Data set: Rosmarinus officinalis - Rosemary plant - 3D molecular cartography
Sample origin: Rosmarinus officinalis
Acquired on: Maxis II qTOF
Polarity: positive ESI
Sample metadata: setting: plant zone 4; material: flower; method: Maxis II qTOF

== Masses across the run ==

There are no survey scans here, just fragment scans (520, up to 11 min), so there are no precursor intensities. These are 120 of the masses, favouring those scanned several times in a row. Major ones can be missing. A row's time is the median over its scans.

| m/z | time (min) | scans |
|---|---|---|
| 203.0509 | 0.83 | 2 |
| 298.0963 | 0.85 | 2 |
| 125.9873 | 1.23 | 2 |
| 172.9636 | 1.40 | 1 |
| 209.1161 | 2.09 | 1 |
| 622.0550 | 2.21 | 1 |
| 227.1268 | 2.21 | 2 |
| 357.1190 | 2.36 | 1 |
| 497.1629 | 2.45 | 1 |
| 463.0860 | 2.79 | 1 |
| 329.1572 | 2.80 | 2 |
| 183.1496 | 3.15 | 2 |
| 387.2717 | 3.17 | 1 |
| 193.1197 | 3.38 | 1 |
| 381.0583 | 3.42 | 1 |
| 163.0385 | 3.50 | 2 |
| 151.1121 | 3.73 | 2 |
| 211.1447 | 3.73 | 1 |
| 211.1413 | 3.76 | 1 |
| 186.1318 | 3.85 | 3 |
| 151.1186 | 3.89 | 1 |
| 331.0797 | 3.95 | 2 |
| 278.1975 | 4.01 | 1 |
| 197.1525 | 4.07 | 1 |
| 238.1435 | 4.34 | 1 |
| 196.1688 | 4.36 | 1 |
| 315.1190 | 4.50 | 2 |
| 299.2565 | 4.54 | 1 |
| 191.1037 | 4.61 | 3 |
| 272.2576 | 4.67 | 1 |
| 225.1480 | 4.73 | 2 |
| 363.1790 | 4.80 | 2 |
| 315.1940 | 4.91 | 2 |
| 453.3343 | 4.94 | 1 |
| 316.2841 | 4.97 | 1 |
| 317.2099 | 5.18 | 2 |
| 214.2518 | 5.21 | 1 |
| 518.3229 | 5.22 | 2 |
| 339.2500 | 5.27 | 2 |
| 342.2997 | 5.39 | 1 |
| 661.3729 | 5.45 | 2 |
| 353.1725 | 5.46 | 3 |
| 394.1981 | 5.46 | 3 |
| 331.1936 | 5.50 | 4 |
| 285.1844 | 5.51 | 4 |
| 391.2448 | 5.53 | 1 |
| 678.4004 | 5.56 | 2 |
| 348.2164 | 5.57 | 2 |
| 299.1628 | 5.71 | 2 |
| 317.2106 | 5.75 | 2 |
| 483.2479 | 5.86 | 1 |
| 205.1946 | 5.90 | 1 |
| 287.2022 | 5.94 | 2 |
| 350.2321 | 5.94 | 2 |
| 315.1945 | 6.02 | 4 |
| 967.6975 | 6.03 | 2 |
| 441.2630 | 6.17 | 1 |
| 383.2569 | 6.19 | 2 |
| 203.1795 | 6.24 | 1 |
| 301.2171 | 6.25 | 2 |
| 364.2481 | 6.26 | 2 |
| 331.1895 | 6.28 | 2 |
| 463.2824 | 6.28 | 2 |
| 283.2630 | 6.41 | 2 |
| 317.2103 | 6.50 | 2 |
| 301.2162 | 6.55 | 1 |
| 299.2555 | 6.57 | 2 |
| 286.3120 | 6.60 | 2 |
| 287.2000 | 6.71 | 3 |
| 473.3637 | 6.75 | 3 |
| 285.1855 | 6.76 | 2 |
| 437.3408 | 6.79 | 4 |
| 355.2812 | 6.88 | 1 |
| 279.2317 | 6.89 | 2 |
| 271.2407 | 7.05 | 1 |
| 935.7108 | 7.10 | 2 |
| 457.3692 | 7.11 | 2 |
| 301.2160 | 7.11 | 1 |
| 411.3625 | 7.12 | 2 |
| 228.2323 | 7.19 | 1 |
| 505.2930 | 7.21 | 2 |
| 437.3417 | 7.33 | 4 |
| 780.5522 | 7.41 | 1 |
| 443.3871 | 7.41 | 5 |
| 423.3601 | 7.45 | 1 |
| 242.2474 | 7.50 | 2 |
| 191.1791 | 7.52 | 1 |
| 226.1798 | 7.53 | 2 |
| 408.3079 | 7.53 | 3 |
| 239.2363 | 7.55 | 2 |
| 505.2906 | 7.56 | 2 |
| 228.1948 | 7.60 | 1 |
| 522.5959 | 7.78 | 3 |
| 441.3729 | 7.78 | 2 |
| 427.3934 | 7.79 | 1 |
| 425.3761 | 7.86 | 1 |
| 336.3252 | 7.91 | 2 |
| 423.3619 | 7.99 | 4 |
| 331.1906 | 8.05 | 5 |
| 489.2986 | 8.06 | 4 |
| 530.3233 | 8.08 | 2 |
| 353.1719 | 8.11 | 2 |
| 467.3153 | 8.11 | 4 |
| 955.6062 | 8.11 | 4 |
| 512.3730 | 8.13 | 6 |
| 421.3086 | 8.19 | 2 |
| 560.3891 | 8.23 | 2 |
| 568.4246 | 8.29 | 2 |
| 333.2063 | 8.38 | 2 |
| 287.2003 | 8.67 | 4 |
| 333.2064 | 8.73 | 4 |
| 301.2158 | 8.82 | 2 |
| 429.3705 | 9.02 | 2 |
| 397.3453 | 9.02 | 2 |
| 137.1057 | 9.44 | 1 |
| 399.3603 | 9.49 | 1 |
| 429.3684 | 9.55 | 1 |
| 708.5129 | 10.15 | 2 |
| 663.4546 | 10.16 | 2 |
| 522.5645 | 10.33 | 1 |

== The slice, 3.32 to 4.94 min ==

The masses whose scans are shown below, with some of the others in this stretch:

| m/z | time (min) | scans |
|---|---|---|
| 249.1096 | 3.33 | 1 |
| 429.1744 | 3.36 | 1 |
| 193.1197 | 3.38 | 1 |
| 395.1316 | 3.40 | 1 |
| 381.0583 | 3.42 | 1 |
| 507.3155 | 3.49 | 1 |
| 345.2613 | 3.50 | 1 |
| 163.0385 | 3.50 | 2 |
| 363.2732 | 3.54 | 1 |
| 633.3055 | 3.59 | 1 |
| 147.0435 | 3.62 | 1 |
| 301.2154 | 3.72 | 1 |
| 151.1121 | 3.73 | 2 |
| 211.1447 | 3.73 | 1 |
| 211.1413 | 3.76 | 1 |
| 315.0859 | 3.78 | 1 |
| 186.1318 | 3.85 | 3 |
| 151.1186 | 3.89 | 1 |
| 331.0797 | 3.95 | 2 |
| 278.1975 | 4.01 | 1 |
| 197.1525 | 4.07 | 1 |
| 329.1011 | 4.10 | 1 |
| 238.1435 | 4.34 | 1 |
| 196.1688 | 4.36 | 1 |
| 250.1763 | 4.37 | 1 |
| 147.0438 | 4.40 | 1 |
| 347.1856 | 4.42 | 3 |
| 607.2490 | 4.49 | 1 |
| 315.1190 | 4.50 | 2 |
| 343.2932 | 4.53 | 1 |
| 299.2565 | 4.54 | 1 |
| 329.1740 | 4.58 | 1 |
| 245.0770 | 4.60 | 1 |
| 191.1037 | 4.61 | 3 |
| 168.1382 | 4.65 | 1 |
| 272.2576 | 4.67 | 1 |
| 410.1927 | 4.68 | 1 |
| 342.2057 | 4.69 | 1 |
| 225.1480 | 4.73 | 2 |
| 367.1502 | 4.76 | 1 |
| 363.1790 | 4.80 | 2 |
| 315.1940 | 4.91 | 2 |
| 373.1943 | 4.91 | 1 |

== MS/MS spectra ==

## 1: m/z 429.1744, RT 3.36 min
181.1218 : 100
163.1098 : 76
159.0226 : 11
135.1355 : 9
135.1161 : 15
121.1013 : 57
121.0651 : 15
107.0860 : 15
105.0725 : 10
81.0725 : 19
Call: Likely formula C20H28O10 ([M+H]+, ion C20H29O10+). This scan alone may not settle the call.
Annotated peaks: 181.1218 C11H17O2+; 135.1161 C10H15+; 121.1013 C9H13+; 121.0651 C8H9O+; 107.0860 C8H11+

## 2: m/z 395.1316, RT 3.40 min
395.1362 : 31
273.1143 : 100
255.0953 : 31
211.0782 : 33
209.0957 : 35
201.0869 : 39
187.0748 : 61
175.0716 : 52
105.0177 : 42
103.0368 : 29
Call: Small ions: 105.0177 C3H5O4+. No confident formula. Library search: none.

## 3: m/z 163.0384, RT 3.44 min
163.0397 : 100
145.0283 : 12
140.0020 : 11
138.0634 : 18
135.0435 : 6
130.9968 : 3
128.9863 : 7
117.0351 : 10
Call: The ion is C9H7O3+.

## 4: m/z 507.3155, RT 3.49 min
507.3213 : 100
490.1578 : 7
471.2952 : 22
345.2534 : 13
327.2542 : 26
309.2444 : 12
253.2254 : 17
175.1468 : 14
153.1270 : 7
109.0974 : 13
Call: Precursor loses 2 H2O to 471.2952, C6H12O6 to 327.2542. No confident formula. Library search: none.

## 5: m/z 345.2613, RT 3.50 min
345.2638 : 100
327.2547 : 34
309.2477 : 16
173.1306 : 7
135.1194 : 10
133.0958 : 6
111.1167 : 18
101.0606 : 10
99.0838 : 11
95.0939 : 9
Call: Small ions: 133.0958 C5H13N2O2+, 111.1167 C8H15+, 101.0606 C5H9O2+. No confident formula. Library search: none.

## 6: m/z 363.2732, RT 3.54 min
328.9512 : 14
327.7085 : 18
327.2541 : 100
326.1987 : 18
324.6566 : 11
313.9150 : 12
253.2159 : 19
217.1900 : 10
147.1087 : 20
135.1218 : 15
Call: Tentative formulas, best first: C19H39O6+ 0.10. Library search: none.

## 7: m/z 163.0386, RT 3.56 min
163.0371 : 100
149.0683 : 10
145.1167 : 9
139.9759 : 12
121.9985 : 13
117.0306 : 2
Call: Tentative composition C9H7O3+.

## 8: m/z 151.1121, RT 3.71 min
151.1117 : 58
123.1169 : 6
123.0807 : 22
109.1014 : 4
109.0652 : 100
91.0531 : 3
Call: The ion is C10H15O+.
Annotated peaks: 151.1117 C10H15O+ (precursor); 123.1169 C9H15+; 123.0807 C8H11O+; 109.0652 C7H9O+

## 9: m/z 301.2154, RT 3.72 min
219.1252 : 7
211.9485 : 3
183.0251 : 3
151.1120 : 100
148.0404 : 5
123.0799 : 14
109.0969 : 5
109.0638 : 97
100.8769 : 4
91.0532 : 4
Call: The ion is C20H29O2+.
Annotated peaks: 151.1120 C10H15O+; 123.0799 C8H11O+; 109.0638 C7H9O+

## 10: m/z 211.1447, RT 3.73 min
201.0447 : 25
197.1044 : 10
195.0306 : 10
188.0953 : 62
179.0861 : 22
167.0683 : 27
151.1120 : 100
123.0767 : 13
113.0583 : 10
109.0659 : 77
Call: Tentative composition C11H19N2O2+.
Annotated peaks: 151.1120 C10H15O+; 113.0583 C6H9O2+; 109.0659 C7H9O+

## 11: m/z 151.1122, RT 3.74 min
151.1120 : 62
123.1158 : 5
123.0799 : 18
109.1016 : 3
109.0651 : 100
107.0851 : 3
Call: The ion is C10H15O+.
Annotated peaks: 151.1120 C10H15O+ (precursor); 123.1158 C9H15+; 123.0799 C8H11O+; 109.0651 C7H9O+

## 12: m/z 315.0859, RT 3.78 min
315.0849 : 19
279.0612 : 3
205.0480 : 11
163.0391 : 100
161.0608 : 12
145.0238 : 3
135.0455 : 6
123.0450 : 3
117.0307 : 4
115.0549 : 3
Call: Likely formula C17H14O6 ([M+H]+, ion C17H15O6+).
Candidates for C17H14O6 [M+H]+, with the chance of each: 3,4-Dihydroxycinnamoyl-(Z)-2-(3,4-dihydroxyphenyl)ethenol, O=C(C=Cc1ccc(O)c(O)c1)OC=Cc1ccc(O)c(O)c1 (0.07); salvianolic acid F, O=C(O)C=Cc1ccc(O)c(O)c1C=Cc1ccc(O)c(O)c1 (0.04); not listed (0.89)
Annotated peaks: 315.0849 C17H15O6+ (precursor); 205.0480 C11H9O4+; 163.0391 C9H7O3+; 161.0608 C10H9O2+

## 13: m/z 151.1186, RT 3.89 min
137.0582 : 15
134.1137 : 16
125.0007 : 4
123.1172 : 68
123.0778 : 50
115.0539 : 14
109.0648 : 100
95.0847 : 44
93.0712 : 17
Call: No confident formula. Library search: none.

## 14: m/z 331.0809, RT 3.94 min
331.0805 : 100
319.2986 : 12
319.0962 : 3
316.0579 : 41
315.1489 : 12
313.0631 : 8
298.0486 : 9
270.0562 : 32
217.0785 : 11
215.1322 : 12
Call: The ion is C17H15O7+.

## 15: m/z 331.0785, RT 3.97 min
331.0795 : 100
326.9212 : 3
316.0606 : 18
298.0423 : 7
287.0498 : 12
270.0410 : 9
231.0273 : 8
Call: The ion is C17H15O7+. This scan alone may not settle the call.

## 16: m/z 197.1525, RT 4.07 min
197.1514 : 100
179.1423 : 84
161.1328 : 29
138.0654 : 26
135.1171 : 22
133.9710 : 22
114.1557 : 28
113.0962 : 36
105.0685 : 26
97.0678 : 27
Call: Likely formula C12H20O2 ([M+H]+, ion C12H21O2+).
Candidates for C12H20O2 [M+H]+, with the chance of each: 6-Dodecen-4-olide, CCCCCC=CCC1CCC(=O)O1 (0.32); 2,6,6-trimethyl-1-oxaspiro[4.5]decan-10-one, CC1CCC2(O1)C(=O)CCCC2(C)C (0.04); trinoreremophil-9-en-7,8-diol, CC1CCCC2=CC(O)C(O)CC21C (0.04); not listed (0.60)
Annotated peaks: 197.1514 C12H21O2+ (precursor); 179.1423 C12H19O+; 161.1328 C12H17+; 135.1171 C10H15+; 113.0962 C7H13O+; 105.0685 C8H9+

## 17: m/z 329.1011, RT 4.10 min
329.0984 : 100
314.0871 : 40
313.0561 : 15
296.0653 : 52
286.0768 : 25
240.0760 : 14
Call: Tentative composition C18H17O6+. This scan alone may not settle the call.

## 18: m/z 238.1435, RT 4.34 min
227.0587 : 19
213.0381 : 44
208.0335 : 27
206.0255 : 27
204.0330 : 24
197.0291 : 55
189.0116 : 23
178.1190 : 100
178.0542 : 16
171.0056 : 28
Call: The ion is C13H20NO3+. This scan alone may not settle the call. Some main peaks are unassigned, so the spectrum may be mixed.

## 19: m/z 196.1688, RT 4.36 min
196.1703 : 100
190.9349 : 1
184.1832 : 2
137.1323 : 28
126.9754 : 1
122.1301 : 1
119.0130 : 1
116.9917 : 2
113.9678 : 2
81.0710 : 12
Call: Tentative composition C12H22NO+. This scan alone may not settle the call.
Annotated peaks: 196.1703 C12H22NO+ (precursor); 137.1323 C10H17+; 81.0710 C6H9+

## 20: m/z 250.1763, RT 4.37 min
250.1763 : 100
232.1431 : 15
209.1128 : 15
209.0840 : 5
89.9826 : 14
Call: Tentative composition C13H25NNaO2+. Another ion of the same compound would help confirm this.

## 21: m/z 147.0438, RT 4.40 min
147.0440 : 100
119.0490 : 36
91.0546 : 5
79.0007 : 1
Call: The ion is C9H7O2+.
Annotated peaks: 147.0440 C9H7O2+ (precursor); 119.0490 C8H7O+; 91.0546 C7H7+

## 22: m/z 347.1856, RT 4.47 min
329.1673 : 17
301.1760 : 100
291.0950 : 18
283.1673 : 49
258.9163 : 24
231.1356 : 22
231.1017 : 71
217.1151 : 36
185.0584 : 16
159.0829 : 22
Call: The ion is C20H27O5+.

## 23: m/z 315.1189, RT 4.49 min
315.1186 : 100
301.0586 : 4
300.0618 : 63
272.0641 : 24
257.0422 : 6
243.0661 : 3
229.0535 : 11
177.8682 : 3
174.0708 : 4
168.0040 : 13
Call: Tentative composition C16H20NaO5+. Another ion of the same compound would help confirm this.

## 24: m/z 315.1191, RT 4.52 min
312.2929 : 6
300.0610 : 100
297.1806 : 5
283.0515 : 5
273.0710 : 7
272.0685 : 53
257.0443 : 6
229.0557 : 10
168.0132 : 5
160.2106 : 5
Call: The ion is C16H20NaO5+. Another ion of the same compound would help confirm this.

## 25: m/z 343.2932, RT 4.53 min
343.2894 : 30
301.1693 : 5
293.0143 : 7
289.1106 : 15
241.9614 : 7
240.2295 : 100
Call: Tentative composition C19H39N2O3+.
Annotated peaks: 240.2295 C15H30NO+

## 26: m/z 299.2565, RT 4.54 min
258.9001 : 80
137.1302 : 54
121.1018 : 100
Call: Tentative composition C18H35O3+.

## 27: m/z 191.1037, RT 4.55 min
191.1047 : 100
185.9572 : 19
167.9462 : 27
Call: Tentative composition C10H16NaO2+. This scan alone may not settle the call.

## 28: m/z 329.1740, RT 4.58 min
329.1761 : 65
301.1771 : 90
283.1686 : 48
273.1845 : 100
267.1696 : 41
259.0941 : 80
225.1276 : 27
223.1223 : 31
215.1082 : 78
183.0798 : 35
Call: The ion is C20H25O4+.
Annotated peaks: 329.1761 C20H25O4+ (precursor); 301.1771 C19H25O3+; 283.1686 C19H23O2+; 273.1845 C18H25O2+; 259.0941 C15H15O4+; 225.1276 C16H17O+; 215.1082 C14H15O2+; 183.0798 C13H11O+

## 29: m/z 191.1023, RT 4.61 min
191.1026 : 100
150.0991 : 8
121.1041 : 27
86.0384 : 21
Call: Tentative composition C10H16NaO2+. This scan alone may not settle the call.

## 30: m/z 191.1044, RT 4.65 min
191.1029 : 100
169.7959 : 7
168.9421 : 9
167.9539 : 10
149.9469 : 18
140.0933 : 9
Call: Tentative composition C10H16NaO2+. This scan alone may not settle the call.

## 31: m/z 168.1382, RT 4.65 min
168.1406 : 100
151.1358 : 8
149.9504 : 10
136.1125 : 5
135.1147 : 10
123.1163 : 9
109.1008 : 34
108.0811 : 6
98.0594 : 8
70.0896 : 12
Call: Precursor loses CH4O to 136.1125, CH3NO to 123.1163. Small ions: 136.1125 C9H14N+, 108.0811 C7H10N+. No confident formula. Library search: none.

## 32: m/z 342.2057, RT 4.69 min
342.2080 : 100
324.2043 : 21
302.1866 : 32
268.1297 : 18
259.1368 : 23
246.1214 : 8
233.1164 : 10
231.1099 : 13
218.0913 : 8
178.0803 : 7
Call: Tentative composition C21H28NO3+. May be an in-source fragment.

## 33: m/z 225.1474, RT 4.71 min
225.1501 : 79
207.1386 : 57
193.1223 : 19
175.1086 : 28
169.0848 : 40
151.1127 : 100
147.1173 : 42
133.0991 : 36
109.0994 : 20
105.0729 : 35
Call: Likely formula C13H20O3 ([M+H]+, ion C13H21O3+).
Candidates for C13H20O3 [M+H]+, with the chance of each: Methyl jasmonate, CCC=CCC1C(=O)CCC1CC(=O)OC (0.07); methyl 2-(3-oxo-2-pent-3-enylcyclopentyl)acetate, CC=CCCC1C(=O)CCC1CC(=O)OC (0.04); not listed (0.89)
Annotated peaks: 225.1501 C13H21O3+ (precursor); 207.1386 C13H19O2+; 193.1223 C12H17O2+; 169.0848 C9H13O3+; 151.1127 C10H15O+; 147.1173 C11H15+

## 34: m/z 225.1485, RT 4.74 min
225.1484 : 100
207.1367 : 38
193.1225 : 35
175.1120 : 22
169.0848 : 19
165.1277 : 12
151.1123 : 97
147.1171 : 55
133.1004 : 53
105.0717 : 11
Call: Likely formula C13H20O3 ([M+H]+, ion C13H21O3+).
Candidates for C13H20O3 [M+H]+, with the chance of each: Methyl jasmonate, CCC=CCC1C(=O)CCC1CC(=O)OC (0.42); not listed (0.58)
Annotated peaks: 225.1484 C13H21O3+ (precursor); 207.1367 C13H19O2+; 193.1225 C12H17O2+; 175.1120 C12H15O+; 169.0848 C9H13O3+; 165.1277 C11H17O+; 151.1123 C10H15O+; 147.1171 C11H15+; 133.1004 C10H13+

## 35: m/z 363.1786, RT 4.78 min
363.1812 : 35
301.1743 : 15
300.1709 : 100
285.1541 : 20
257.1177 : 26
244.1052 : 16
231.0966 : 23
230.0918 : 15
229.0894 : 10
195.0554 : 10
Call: The ion is C20H27O6+. This scan alone may not settle the call.
Annotated peaks: 363.1812 C20H27O6+ (precursor); 257.1177 C16H17O3+

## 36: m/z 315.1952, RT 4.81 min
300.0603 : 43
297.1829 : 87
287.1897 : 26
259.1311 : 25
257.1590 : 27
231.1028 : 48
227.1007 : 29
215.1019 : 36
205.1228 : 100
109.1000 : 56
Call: The ion is C20H27O3+.

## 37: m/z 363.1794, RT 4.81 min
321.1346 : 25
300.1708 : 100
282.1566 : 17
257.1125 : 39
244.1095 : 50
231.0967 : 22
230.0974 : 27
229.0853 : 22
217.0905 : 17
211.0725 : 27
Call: The ion is C20H27O6+. This scan alone may not settle the call.
Annotated peaks: 321.1346 C17H21O6+; 229.0853 C14H13O3+

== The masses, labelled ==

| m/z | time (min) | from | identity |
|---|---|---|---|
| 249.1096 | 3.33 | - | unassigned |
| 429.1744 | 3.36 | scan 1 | probably C20H28O10 [M+H]+ |
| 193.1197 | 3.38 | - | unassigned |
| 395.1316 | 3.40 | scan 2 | unassigned |
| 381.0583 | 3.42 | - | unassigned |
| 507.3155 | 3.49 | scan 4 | unassigned |
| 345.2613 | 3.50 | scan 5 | unassigned |
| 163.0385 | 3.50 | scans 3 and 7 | probably C9H7O3+ |
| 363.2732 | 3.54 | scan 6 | unassigned |
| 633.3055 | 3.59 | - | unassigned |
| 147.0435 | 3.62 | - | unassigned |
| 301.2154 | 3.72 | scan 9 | C20H29O2+ |
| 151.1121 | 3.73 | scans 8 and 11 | C10H15O+ |
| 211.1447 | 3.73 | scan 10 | tentatively C11H19N2O2+ |
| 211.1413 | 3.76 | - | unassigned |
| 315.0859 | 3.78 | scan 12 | probably C17H14O6 [M+H]+ |
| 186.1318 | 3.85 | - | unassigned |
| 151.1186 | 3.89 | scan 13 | unassigned |
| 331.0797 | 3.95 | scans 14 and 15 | probably C17H15O7+ |
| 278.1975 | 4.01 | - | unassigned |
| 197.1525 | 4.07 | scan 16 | probably C12H20O2 [M+H]+ |
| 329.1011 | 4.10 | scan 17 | tentatively C18H17O6+ |
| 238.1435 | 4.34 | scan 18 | probably C13H20NO3+ (the spectrum may be mixed) |
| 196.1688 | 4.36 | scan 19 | tentatively C12H22NO+ |
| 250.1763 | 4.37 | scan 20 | tentatively C13H25NNaO2+ |
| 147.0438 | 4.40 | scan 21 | C9H7O2+ |
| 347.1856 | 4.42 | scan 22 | probably C20H27O5+ |
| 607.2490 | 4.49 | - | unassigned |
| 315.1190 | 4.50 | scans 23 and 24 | tentatively C16H20NaO5+ |
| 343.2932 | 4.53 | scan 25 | tentatively C19H39N2O3+ |
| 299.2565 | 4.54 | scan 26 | tentatively C18H35O3+ |
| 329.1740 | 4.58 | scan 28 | C20H25O4+ |
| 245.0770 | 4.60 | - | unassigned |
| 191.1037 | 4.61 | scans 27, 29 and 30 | tentatively C10H16NaO2+ |
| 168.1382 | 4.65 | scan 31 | unassigned |
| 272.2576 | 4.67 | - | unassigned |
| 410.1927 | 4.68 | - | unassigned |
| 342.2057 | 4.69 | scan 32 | tentatively C21H28NO3+ |
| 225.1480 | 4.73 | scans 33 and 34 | probably C13H20O3 [M+H]+ |
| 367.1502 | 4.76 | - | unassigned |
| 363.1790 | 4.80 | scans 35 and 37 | probably C20H27O6+ |
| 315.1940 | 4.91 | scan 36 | probably C20H27O3+ |
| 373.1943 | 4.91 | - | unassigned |